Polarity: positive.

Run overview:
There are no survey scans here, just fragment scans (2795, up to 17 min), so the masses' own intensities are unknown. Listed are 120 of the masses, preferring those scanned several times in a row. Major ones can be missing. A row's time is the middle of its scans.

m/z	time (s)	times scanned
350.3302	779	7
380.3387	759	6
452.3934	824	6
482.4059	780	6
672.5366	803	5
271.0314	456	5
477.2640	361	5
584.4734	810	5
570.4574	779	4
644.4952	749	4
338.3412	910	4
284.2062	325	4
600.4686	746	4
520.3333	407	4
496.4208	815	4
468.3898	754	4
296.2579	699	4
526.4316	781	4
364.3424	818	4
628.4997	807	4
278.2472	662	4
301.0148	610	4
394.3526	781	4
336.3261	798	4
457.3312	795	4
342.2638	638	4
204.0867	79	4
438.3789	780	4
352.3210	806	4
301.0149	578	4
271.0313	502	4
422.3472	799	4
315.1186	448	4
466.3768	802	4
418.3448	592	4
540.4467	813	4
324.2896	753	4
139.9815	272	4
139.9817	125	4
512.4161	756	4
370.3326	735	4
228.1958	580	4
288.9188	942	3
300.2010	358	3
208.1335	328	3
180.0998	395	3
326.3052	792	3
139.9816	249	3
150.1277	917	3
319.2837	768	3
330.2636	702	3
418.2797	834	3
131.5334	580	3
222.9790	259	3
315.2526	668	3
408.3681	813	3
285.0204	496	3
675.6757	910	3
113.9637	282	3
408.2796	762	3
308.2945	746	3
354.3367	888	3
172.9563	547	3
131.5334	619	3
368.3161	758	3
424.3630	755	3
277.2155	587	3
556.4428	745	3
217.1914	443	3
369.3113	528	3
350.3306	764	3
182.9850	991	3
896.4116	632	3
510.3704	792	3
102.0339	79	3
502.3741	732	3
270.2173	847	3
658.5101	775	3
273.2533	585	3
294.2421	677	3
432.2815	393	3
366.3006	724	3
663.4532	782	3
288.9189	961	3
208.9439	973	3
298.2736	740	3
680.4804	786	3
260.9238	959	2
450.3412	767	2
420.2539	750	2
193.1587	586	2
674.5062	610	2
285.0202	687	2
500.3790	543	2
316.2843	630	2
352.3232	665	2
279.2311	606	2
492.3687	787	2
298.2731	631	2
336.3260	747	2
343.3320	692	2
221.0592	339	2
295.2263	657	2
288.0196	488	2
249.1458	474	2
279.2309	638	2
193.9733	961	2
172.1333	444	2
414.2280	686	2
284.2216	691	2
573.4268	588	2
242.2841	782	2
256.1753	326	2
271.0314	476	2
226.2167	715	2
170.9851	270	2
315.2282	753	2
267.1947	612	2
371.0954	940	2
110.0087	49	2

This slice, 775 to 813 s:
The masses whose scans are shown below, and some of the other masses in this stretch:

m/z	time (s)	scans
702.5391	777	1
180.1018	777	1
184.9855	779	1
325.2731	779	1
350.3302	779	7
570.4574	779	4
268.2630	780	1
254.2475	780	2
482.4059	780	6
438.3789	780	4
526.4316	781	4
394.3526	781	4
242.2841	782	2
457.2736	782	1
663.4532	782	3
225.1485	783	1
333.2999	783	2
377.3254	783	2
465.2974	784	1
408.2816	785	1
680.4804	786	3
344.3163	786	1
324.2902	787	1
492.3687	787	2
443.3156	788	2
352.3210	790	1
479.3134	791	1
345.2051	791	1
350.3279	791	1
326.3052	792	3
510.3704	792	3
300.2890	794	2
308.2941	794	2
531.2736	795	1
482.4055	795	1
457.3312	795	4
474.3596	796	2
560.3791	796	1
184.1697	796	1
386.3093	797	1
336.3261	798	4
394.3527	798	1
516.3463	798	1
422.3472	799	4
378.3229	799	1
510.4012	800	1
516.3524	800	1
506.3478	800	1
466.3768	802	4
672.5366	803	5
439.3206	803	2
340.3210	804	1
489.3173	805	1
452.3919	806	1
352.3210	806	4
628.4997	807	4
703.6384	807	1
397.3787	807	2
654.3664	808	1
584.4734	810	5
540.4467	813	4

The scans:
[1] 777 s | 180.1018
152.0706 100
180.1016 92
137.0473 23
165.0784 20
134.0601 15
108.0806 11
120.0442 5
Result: Likely formula C10H13NO2 ([M+H]+, ion C10H14NO2+). Class: Benzene and substituted derivatives.
Peaks:
108.0806 = C7H10N+ (C3H4O2 lost)
120.0442 = C7H6NO+ (C3H8O lost)
134.0601 = C8H8NO+ (C2H6O lost)
137.0473 = C7H7NO2+•
152.0706 = C8H10NO2+ (C2H4 lost)
165.0784 = C9H11NO2+•
180.1016 = precursor
Structure candidates for C10H13NO2 [M+H]+, most likely first:
ethyl 4-(methylamino)benzoate, CCOC(=O)c1ccc(NC)cc1: 33%
other: 67%

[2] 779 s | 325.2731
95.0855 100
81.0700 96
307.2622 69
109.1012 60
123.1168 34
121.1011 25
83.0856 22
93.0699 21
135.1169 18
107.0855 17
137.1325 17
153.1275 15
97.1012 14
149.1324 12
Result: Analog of FA 20:3; mass difference +18.0106, +H2O. Ion formula C20H37O3+. Reads as water added: a hydrated form, or a less dehydrated ion of the same compound. The formula is firmer than the structure.
Peaks:
81.0700 = C6H9+
83.0856 = C6H11+
93.0699 = C7H9+
95.0855 = C7H11+
97.1012 = C7H13+
107.0855 = C8H11+
109.1012 = C8H13+
121.1011 = C9H13+
123.1168 = C9H15+
135.1169 = C10H15+ (C10H22O3 lost)
137.1325 = C10H17+ (C10H20O3 lost)
149.1324 = C11H17+ (C9H20O3 lost)
153.1275 = C10H17O+ (C10H20O2 lost)
307.2622 = C20H35O2+ (H2O lost)

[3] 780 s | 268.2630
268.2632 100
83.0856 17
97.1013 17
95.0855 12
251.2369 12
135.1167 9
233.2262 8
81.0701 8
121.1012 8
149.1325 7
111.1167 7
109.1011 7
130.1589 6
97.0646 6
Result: Composition C17H34NO+; not identified further.
Peaks:
81.0701 = C6H9+ (C11H25NO lost)
83.0856 = C6H11+ (C11H23NO lost)
95.0855 = C7H11+ (C10H23NO lost)
97.0646 = C6H9O+ (C11H25N lost)
97.1013 = C7H13+ (C10H21NO lost)
109.1011 = C8H13+ (C9H21NO lost)
111.1167 = C8H15+ (C9H19NO lost)
121.1012 = C9H13+
130.1589 = C8H20N+ (C9H14O lost)
135.1167 = C10H15+
233.2262 = C17H29+ (H2O + NH3 lost)
251.2369 = C17H31O+ (NH3 lost)
268.2632 = precursor

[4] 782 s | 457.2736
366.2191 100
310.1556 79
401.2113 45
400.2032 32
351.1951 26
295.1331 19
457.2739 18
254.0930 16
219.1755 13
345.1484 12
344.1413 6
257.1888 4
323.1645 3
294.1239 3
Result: Precursor loses C4H8 to 401.2113. Ranked ion formulas (unconfirmed): C31H37O3+ 0.77. Under C31H37O3+: fragments: 401.2113 C27H29O3+, 351.1951 C23H27O3+, 345.1484 C23H21O3+, 295.1331 C19H19O3+, 219.1755 C15H23O+. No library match.

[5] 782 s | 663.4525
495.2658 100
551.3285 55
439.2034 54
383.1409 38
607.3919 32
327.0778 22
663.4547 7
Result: Level 2: Tris(2,4-di-tert-butylphenyl)phosphate | C42H63O4P | [M+H]+ | CC(C)(C)c1ccc(OP(=O)(Oc2ccc(C(C)(C)C)cc2C(C)(C)C)Oc2ccc(C(C)(C)C)cc2C(C)(C)C)c(C(C)(C)C)c1.
Peaks:
383.1409 = C22H24O4P+
439.2034 = C26H32O4P+
495.2658 = C30H40O4P+ (C12H24 lost)
551.3285 = C34H48O4P+ (C8H16 lost)
607.3919 = C38H56O4P+ (C4H8 lost)
663.4547 = precursor

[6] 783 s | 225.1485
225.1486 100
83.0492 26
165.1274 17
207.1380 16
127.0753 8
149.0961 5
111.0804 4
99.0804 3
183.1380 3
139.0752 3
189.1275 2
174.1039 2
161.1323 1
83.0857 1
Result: Composition C13H21O3+; not identified further.
Peaks:
83.0492 = C5H7O+ (C8H14O2 lost)
83.0857 = C6H11+ (C7H10O3 lost)
99.0804 = C6H11O+ (C7H10O2 lost)
111.0804 = C7H11O+ (C6H10O2 lost)
127.0753 = C7H11O2+ (C6H10O lost)
139.0752 = C8H11O2+ (C5H10O lost)
149.0961 = C10H13O+ (C3H8O2 lost)
161.1323 = C12H17+ (CH2O2 + H2O lost)
165.1274 = C11H17O+ (C2H4O2 lost)
183.1380 = C11H19O2+ (C2H2O lost)
189.1275 = C13H17O+ (2 H2O lost)
207.1380 = C13H19O2+ (H2O lost)
225.1486 = precursor

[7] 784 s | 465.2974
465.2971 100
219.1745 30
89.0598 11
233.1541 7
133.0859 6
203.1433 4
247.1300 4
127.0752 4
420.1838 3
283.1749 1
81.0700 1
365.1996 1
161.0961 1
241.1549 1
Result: Small ions: 89.0598 C4H9O2+. Ranked ion formulas (unconfirmed): C25H41N2O6+ 0.10. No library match.

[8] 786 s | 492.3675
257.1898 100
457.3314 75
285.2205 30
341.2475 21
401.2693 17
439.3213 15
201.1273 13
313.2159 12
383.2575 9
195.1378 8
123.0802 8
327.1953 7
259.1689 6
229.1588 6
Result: Likely formula C29H46O5 ([M+NH4]+, ion C29H50NO5+).
Peaks:
123.0802 = C8H11O+
195.1378 = C12H19O2+
201.1273 = C14H17O+
229.1588 = C16H21O+
257.1898 = C18H25O+
259.1689 = C17H23O2+
285.2205 = C20H29O+
439.3213 = C29H43O3+ (2 H2O + NH3 lost)
457.3314 = C29H45O4+ (H2O + NH3 lost)

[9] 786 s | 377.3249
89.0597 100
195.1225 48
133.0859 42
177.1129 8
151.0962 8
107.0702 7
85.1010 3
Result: Likely formula C21H44O5 ([M+H]+, ion C21H45O5+). Class: Organooxygen compounds.
Peaks:
107.0702 = C4H11O3+
151.0962 = C6H15O4+
195.1225 = C8H19O5+ (C13H26 lost)
Structure candidates for C21H44O5 [M+H]+, most likely first:
2-[2-[2-(2-tridecoxyethoxy)ethoxy]ethoxy]ethanol, CCCCCCCCCCCCCOCCOCCOCCOCCO: 46%
2-[2-[2-[2-(11-methyldodecoxy)ethoxy]ethoxy]ethoxy]ethanol, CC(C)CCCCCCCCCCOCCOCCOCCOCCO: 3%
other: 51%

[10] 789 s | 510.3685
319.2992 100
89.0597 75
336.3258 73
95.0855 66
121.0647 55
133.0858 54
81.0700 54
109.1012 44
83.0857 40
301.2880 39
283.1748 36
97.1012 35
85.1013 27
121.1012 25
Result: Small ions: 121.1012 C9H13+, 109.1012 C8H13+, 97.1012 C7H13+, 95.0855 C7H11+, 89.0597 C4H9O2+, 85.1013 C6H13+, 83.0857 C6H11+, 81.0700 C6H9+. No confident formula. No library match.

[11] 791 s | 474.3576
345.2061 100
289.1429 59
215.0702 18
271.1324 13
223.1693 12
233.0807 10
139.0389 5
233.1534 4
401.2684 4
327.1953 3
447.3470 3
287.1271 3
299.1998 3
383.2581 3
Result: Best ion formula, uncertain: C29H48NO4+.
Peaks:
139.0389 = C7H7O3+
215.0702 = C13H11O3+
223.1693 = C14H23O2+
233.0807 = C13H13O4+
233.1534 = C15H21O2+
289.1429 = C17H21O4+ (C12H27N lost)
345.2061 = C21H29O4+ (C8H19N lost)

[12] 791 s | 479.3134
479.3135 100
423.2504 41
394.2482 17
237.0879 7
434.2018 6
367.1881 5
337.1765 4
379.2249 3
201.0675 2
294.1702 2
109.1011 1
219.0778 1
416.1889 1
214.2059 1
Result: Composition C29H44NaO4+; not identified further. This ion alone may not settle the call.
Peaks:
237.0879 = C14H14NaO2+
337.1765 = C20H26NaO3+ (C9H18O lost)
367.1881 = C21H28NaO4+ (C8H16 lost)
379.2249 = C23H32NaO3+ (C6H12O lost)
423.2504 = C25H36NaO4+ (C4H8 lost)
479.3135 = precursor

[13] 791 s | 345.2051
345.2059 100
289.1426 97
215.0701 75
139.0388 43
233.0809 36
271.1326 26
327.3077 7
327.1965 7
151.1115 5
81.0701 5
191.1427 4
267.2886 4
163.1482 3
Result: Composition C21H29O4+; not identified further.
Peaks:
81.0701 = C6H9+
139.0388 = C7H7O3+
151.1115 = C10H15O+ (C11H14O3 lost)
191.1427 = C13H19O+ (C8H10O3 lost)
215.0701 = C13H11O3+ (C8H18O lost)
233.0809 = C13H13O4+ (C8H16 lost)
271.1326 = C17H19O3+ (C4H10O lost)
289.1426 = C17H21O4+ (C4H8 lost)
327.1965 = C21H27O3+ (H2O lost)
345.2059 = precursor

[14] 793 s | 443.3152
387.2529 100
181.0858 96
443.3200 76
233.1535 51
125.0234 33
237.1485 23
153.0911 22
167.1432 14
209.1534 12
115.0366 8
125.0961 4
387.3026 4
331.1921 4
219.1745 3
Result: Precursor loses C4H8 to 387.2529. Ranked ion formulas (unconfirmed): C28H43O4+ 0.86. Under C28H43O4+: peaks explained: 387.2529 C24H35O4+, 237.1485 C14H21O3+, 233.1535 C15H21O2+, 209.1534 C13H21O2+, 181.0858 C10H13O3+, 167.1432 C11H19O+, 153.0911 C9H13O2+, 125.0961 C8H13O+, 125.0234 C6H5O3+. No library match.

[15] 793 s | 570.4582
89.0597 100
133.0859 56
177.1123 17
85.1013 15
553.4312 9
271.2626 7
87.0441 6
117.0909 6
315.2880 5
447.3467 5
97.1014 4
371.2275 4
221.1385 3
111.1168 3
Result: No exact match. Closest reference: Polidocanol, CCCCCCCCCCCCOCCOCCOCCOCCOCCOCCOCCOCCOCCO ([M+NH4]+ 600.4681), shifted by -30.0106 (-CH2O). Formula C29H60O9, [M+NH4]+. The link is tentative.
Peaks:
85.1013 = C6H13+
87.0441 = C4H7O2+
89.0597 = C4H9O2+
97.1014 = C7H13+
111.1168 = C8H15+
117.0909 = C6H13O2+
133.0859 = C6H13O3+
177.1123 = C8H17O4+
221.1385 = C10H21O5+
271.2626 = C17H35O2+
371.2275 = C16H35O9+ (C13H29N lost)
553.4312 = C29H61O9+ (NH3 lost)

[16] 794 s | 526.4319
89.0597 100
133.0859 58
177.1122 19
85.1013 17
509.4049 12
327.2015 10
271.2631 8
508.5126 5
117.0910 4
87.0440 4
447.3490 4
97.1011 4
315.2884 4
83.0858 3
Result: Likely formula C27H56O8 ([M+NH4]+, ion C27H60NO8+). Class: Organooxygen compounds.
Peaks:
85.1013 = C6H13+
117.0910 = C6H13O2+
271.2631 = C17H35O2+
327.2015 = C14H31O8+ (C13H29N lost)
509.4049 = C27H57O8+ (NH3 lost)
Structure candidates for C27H56O8 [M+NH4]+, most likely first:
CCCCCCCCCCCCCOCCOCCOCCOCCOCCOCCOCCO: 19%
CCCCCCCCCCCC(C)OCCOCCOCCOCCOCCOCCOCCO (in silico): 10%
other: 71%

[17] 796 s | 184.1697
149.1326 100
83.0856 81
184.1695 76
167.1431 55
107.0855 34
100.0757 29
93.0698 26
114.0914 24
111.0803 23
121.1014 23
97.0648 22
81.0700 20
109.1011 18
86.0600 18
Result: Composition C11H22NO+; not identified further.
Peaks:
81.0700 = C6H9+ (C5H13NO lost)
83.0856 = C6H11+ (C5H11NO lost)
86.0600 = C4H8NO+ (C7H14 lost)
93.0698 = C7H9+
97.0648 = C6H9O+ (C5H13N lost)
100.0757 = C5H10NO+ (C6H12 lost)
107.0855 = C8H11+
109.1011 = C8H13+ (C3H9NO lost)
111.0803 = C7H11O+ (C4H11N lost)
114.0914 = C6H12NO+ (C5H10 lost)
121.1014 = C9H13+
149.1326 = C11H17+ (H2O + NH3 lost)
167.1431 = C11H19O+ (NH3 lost)
184.1695 = precursor
Structure candidates for C11H23NO2 [M+H-H2O]+, most likely first:
3-hydroxyundecanamide, CCCCCCCCC(O)CC(N)=O: 5%
other: 95%

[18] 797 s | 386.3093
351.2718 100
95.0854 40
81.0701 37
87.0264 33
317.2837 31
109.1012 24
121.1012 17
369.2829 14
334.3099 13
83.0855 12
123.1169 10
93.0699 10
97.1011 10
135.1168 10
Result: Precursor loses NH3 to 369.2829, H2O + NH3 to 351.2718. Ranked ion formulas (unconfirmed): C22H44NO2S+ 0.85. The first would be C22H43NO2S as [M+H]+. Under C22H44NO2S+: assigned ions: 369.2829 C22H41O2S+, 351.2718 C22H39OS+, 334.3099 C22H40NO+, 317.2837 C22H37O+, 135.1168 C10H15+, 123.1169 C9H15+, 121.1012 C9H13+, 109.1012 C8H13+, 97.1011 C7H13+, 95.0854 C7H11+, 93.0699 C7H9+, 87.0264 C4H7S+, 83.0855 C6H11+, 81.0701 C6H9+. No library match.

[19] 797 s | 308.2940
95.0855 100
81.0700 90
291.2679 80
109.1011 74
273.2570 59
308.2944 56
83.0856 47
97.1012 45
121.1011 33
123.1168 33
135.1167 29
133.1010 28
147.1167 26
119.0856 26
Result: Composition C20H38NO+; not identified further.
Peaks:
81.0700 = C6H9+
83.0856 = C6H11+
95.0855 = C7H11+
97.1012 = C7H13+
109.1011 = C8H13+ (C12H25NO lost)
119.0856 = C9H11+
121.1011 = C9H13+ (C11H25NO lost)
123.1168 = C9H15+ (C11H23NO lost)
133.1010 = C10H13+
135.1167 = C10H15+ (C10H23NO lost)
147.1167 = C11H15+
273.2570 = C20H33+ (H2O + NH3 lost)
291.2679 = C20H35O+ (NH3 lost)
308.2944 = precursor

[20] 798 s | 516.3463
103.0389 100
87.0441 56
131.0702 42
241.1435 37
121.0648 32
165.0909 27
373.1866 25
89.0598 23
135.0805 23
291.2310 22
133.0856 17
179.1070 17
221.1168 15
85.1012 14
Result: Small ions: 135.0805 C9H11O+, 103.0389 C4H7O3+, 89.0598 C4H9O2+, 87.0441 C4H7O2+, 85.1012 C6H13+. Ranked ion formulas (unconfirmed): C27H51NO6P+ 0.24. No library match.

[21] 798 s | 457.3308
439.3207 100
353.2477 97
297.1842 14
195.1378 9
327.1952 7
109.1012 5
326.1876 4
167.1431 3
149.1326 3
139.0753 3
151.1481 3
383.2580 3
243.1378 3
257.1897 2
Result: Composition C29H45O4+; not identified further.
Peaks:
109.1012 = C8H13+
195.1378 = C12H19O2+
297.1842 = C20H25O2+ (C9H20O2 lost)
327.1952 = C21H27O3+ (C8H18O lost)
353.2477 = C24H33O2+ (C5H12O2 lost)
439.3207 = C29H43O3+ (H2O lost)

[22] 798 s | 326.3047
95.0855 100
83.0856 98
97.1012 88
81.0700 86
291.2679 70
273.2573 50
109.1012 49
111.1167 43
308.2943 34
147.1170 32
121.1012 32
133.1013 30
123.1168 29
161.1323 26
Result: Composition C20H40NO2+; not identified further.
Peaks:
81.0700 = C6H9+
83.0856 = C6H11+
95.0855 = C7H11+
97.1012 = C7H13+
109.1012 = C8H13+
111.1167 = C8H15+
121.1012 = C9H13+
123.1168 = C9H15+
133.1013 = C10H13+
147.1170 = C11H15+
161.1323 = C12H17+
273.2573 = C20H33+ (2 H2O + NH3 lost)
291.2679 = C20H35O+ (H2O + NH3 lost)
308.2943 = C20H38NO+ (H2O lost)

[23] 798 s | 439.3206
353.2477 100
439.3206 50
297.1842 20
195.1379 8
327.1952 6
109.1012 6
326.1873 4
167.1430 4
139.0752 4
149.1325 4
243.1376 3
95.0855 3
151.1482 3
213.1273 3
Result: Composition C29H43O3+; not identified further.
Peaks:
109.1012 = C8H13+
195.1379 = C12H19O2+
297.1842 = C20H25O2+ (C9H18O lost)
327.1952 = C21H27O3+ (C8H16 lost)
353.2477 = C24H33O2+ (C5H10O lost)
439.3206 = precursor

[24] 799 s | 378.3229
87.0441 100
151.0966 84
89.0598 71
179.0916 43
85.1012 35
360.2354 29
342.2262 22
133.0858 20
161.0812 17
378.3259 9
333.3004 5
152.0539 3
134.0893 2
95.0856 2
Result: Likely formula C20H40O5 ([M+NH4]+, ion C20H44NO5+).
Peaks:
85.1012 = C6H13+
87.0441 = C4H7O2+
151.0966 = C6H15O4+
161.0812 = C7H13O4+
179.0916 = C7H15O5+ (C13H29N lost)
333.3004 = C19H41O4+ (CH3NO lost)
378.3259 = precursor

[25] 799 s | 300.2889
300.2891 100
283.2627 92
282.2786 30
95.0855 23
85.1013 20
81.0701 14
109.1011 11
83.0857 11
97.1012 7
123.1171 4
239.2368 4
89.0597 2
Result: Likely Palmitoylethanolamide, CCCCCCCCCCCCCCCC(=O)NCCO or a close isomer (C18H37NO2, [M+H]+).
Peaks:
81.0701 = C6H9+
83.0857 = C6H11+
85.1013 = C6H13+
95.0855 = C7H11+
97.1012 = C7H13+
109.1011 = C8H13+
123.1171 = C9H15+
239.2368 = C16H31O+ (C2H7NO lost)
282.2786 = C18H36NO+ (H2O lost)
283.2627 = C18H35O2+ (NH3 lost)
300.2891 = precursor

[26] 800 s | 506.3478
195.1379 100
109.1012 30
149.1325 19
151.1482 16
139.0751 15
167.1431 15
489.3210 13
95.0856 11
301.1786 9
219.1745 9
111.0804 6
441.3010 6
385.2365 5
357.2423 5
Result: Likely formula C29H44O6 ([M+NH4]+, ion C29H48NO6+).
Peaks:
95.0856 = C7H11+
109.1012 = C8H13+
111.0804 = C7H11O+
139.0751 = C8H11O2+
149.1325 = C11H17+
151.1482 = C11H19+
167.1431 = C11H19O+
195.1379 = C12H19O2+
219.1745 = C15H23O+
301.1786 = C19H25O3+
357.2423 = C23H33O3+ (C6H15NO3 lost)
441.3010 = C28H41O4+
489.3210 = C29H45O6+ (NH3 lost)

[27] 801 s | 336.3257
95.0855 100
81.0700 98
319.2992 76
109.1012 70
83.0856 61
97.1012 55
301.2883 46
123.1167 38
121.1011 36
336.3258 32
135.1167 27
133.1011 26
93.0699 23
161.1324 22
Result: Likely formula C22H41NO ([M+H]+, ion C22H42NO+).
Peaks:
81.0700 = C6H9+
83.0856 = C6H11+
93.0699 = C7H9+
95.0855 = C7H11+
97.1012 = C7H13+
109.1012 = C8H13+
121.1011 = C9H13+
123.1167 = C9H15+
133.1011 = C10H13+
135.1167 = C10H15+
161.1324 = C12H17+
301.2883 = C22H37+ (H2O + NH3 lost)
319.2992 = C22H39O+ (NH3 lost)
336.3258 = precursor

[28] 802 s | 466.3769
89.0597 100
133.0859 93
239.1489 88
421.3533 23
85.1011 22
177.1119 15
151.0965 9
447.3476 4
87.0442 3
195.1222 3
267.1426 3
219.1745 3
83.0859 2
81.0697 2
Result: Likely formula C24H48O7 ([M+NH4]+, ion C24H52NO7+).
Peaks:
85.1011 = C6H13+
151.0965 = C6H15O4+
239.1489 = C10H23O6+
421.3533 = C23H49O6+ (CH3NO lost)
Structure candidates for C24H48O7 [M+NH4]+, most likely first:
CCCCCCCCCCCCCC(=O)OCCOCCOCCOCCOCCO: 29%
other: 71%

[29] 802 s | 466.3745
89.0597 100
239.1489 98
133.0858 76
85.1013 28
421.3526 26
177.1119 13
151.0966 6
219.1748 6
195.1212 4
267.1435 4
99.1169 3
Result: Likely formula C24H48O7 ([M+NH4]+, ion C24H52NO7+). Class: Carboxylic acids and derivatives.
Peaks:
85.1013 = C6H13+
151.0966 = C6H15O4+
219.1748 = C15H23O+
239.1489 = C10H23O6+
421.3526 = C23H49O6+ (CH3NO lost)

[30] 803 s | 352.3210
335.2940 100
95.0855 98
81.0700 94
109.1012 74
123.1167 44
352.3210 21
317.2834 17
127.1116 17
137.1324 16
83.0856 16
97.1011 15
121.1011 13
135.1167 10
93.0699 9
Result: Composition C22H42NO2+; not identified further.
Peaks:
81.0700 = C6H9+
83.0856 = C6H11+
93.0699 = C7H9+
95.0855 = C7H11+
97.1011 = C7H13+
109.1012 = C8H13+
121.1011 = C9H13+
123.1167 = C9H15+
127.1116 = C8H15O+
135.1167 = C10H15+
137.1324 = C10H17+
317.2834 = C22H37O+ (H2O + NH3 lost)
335.2940 = C22H39O2+ (NH3 lost)
352.3210 = precursor

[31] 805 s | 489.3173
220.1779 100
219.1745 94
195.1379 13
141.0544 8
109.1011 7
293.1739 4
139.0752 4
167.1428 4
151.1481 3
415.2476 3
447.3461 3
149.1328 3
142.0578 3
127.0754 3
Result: Small ions: 109.1011 C8H13+. Ranked ion formulas (unconfirmed): C24H45N2O8+ 0.27. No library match.

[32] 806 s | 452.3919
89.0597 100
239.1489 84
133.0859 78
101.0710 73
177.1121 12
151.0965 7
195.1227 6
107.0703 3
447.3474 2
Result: [M+NH4]+ of C24H50O6; a weak lead is CCCCCCCCCCCCCCOCCOCCOCCOCCOCCO or something close to it. Class: Organooxygen compounds.
Peaks:
151.0965 = C6H15O4+
195.1227 = C8H19O5+
239.1489 = C10H23O6+

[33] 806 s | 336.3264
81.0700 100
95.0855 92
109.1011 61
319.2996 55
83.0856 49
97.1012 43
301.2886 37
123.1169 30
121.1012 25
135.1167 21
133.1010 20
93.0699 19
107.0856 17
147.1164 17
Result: Composition C22H42NO+; not identified further.
Peaks:
81.0700 = C6H9+
83.0856 = C6H11+
93.0699 = C7H9+
95.0855 = C7H11+
97.1012 = C7H13+
107.0856 = C8H11+
109.1011 = C8H13+
121.1012 = C9H13+
123.1169 = C9H15+
133.1010 = C10H13+
135.1167 = C10H15+
147.1164 = C11H15+
301.2886 = C22H37+ (H2O + NH3 lost)
319.2996 = C22H39O+ (NH3 lost)

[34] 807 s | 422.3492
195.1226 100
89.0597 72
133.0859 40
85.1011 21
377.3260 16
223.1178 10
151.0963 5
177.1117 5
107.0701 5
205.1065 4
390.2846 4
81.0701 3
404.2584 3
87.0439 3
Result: Likely formula C22H44O6 ([M+NH4]+, ion C22H48NO6+).
Peaks:
85.1011 = C6H13+
107.0701 = C4H11O3+
151.0963 = C6H15O4+
195.1226 = C8H19O5+
205.1065 = C9H17O5+
223.1178 = C9H19O6+ (C13H29N lost)
377.3260 = C21H45O5+ (CH3NO lost)
Structure candidates for C22H44O6 [M+NH4]+, most likely first:
CCCCCCCCCCCCCOCCOCCOCCOCCOC=O (in silico): 12%
other: 88%

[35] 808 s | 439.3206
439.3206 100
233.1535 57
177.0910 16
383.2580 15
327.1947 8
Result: Likely formula C29H42O3 ([M+H]+, ion C29H43O3+). Class: Benzene and substituted derivatives.
Peaks:
177.0910 = C11H13O2+
233.1535 = C15H21O2+
327.1947 = C21H27O3+ (C8H16 lost)
383.2580 = C25H35O3+ (C4H8 lost)
439.3206 = precursor

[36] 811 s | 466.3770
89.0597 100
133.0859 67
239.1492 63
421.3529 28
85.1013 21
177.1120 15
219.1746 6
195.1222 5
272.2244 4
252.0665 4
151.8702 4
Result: Likely formula C24H48O7 ([M+NH4]+, ion C24H52NO7+). Class: Carboxylic acids and derivatives.
Peaks:
85.1013 = C6H13+
195.1222 = C8H19O5+
219.1746 = C15H23O+
239.1492 = C10H23O6+
421.3529 = C23H49O6+ (CH3NO lost)

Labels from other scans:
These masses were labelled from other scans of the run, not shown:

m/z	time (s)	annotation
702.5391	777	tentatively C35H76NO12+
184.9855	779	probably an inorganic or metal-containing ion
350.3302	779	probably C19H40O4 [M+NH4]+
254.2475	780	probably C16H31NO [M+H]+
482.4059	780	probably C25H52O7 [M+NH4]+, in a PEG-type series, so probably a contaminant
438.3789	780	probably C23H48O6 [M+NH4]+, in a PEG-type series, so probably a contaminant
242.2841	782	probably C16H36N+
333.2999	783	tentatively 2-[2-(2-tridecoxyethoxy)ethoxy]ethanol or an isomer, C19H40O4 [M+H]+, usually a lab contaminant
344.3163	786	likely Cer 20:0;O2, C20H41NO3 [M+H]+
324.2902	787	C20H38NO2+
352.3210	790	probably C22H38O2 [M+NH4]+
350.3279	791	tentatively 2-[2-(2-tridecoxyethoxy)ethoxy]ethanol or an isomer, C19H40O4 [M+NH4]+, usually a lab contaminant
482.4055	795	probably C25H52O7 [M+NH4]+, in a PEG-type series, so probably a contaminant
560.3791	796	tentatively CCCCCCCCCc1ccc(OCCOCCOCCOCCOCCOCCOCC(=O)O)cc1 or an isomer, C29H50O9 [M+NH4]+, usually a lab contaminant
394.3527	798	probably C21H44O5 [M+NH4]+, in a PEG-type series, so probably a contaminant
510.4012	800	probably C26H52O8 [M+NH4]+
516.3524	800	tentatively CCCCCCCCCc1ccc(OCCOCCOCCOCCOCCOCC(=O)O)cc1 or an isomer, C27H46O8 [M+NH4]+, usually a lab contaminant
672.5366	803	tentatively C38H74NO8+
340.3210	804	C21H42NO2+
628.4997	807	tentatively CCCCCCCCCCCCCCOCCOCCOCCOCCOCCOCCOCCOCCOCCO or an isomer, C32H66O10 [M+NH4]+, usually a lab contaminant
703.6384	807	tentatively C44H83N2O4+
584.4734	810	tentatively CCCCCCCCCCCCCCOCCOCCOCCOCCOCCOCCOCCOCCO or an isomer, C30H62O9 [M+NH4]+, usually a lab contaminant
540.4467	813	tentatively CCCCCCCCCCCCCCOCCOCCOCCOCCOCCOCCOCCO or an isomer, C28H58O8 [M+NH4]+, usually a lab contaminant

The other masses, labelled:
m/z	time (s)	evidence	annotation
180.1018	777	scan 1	probably C10H13NO2 [M+H]+
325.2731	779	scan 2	C20H37O3+
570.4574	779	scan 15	probably C29H60O9 [M+NH4]+, in a PEG-type series, so probably a contaminant
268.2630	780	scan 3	C17H34NO+
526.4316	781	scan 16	probably C27H56O8 [M+NH4]+, in a PEG-type series, so probably a contaminant
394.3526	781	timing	probably [M+NH4]+ of the molecule that gives 377.3254 (C21H44O5)
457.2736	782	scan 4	unknown
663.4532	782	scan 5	putatively Tris(2,4-di-tert-butylphenyl)phosphate, C42H63O4P [M+H]+, usually a lab contaminant
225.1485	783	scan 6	C13H21O3+
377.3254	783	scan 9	probably C21H44O5 [M+H]+
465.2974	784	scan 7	unknown
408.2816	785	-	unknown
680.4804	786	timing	probably [M+NH4]+ of the molecule that gives 663.4532 (putatively Tris(2,4-di-tert-butylphenyl)phosphate), usually a lab contaminant
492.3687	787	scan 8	probably C29H46O5 [M+NH4]+
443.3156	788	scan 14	unknown
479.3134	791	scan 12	probably C29H44NaO4+
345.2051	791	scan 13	C21H29O4+
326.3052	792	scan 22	C20H40NO2+
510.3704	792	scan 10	unknown
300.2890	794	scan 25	likely Palmitoylethanolamide or an isomer, C18H37NO2 [M+H]+
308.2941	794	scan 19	C20H38NO+
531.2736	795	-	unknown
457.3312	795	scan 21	C29H45O4+
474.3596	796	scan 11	tentatively C29H48NO4+
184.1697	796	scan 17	C11H22NO+
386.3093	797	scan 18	unknown
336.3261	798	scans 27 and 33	probably C22H41NO [M+H]+
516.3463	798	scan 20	unknown
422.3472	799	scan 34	probably C22H44O6 [M+NH4]+
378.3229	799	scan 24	probably C20H40O5 [M+NH4]+
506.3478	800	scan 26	probably C29H44O6 [M+NH4]+
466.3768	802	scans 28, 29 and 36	probably C24H48O7 [M+NH4]+
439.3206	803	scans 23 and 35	probably C29H42O3 [M+H]+
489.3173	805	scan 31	unknown
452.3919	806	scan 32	tentatively CCCCCCCCCCCCCCOCCOCCOCCOCCOCCO or an isomer, C24H50O6 [M+NH4]+, usually a lab contaminant
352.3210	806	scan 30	C22H42NO2+
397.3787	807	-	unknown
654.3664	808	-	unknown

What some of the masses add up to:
- At 782 s, 2 masses probably come from one molecule, putatively Tris(2,4-di-tert-butylphenyl)phosphate (C42H63O4P), usually a lab contaminant: 663.4532 [M+H]+ and 680.4804 [M+NH4]+.
- At 783 s, 2 masses probably come from one molecule, C21H44O5: 377.3254 [M+H]+ and 394.3526 [M+NH4]+.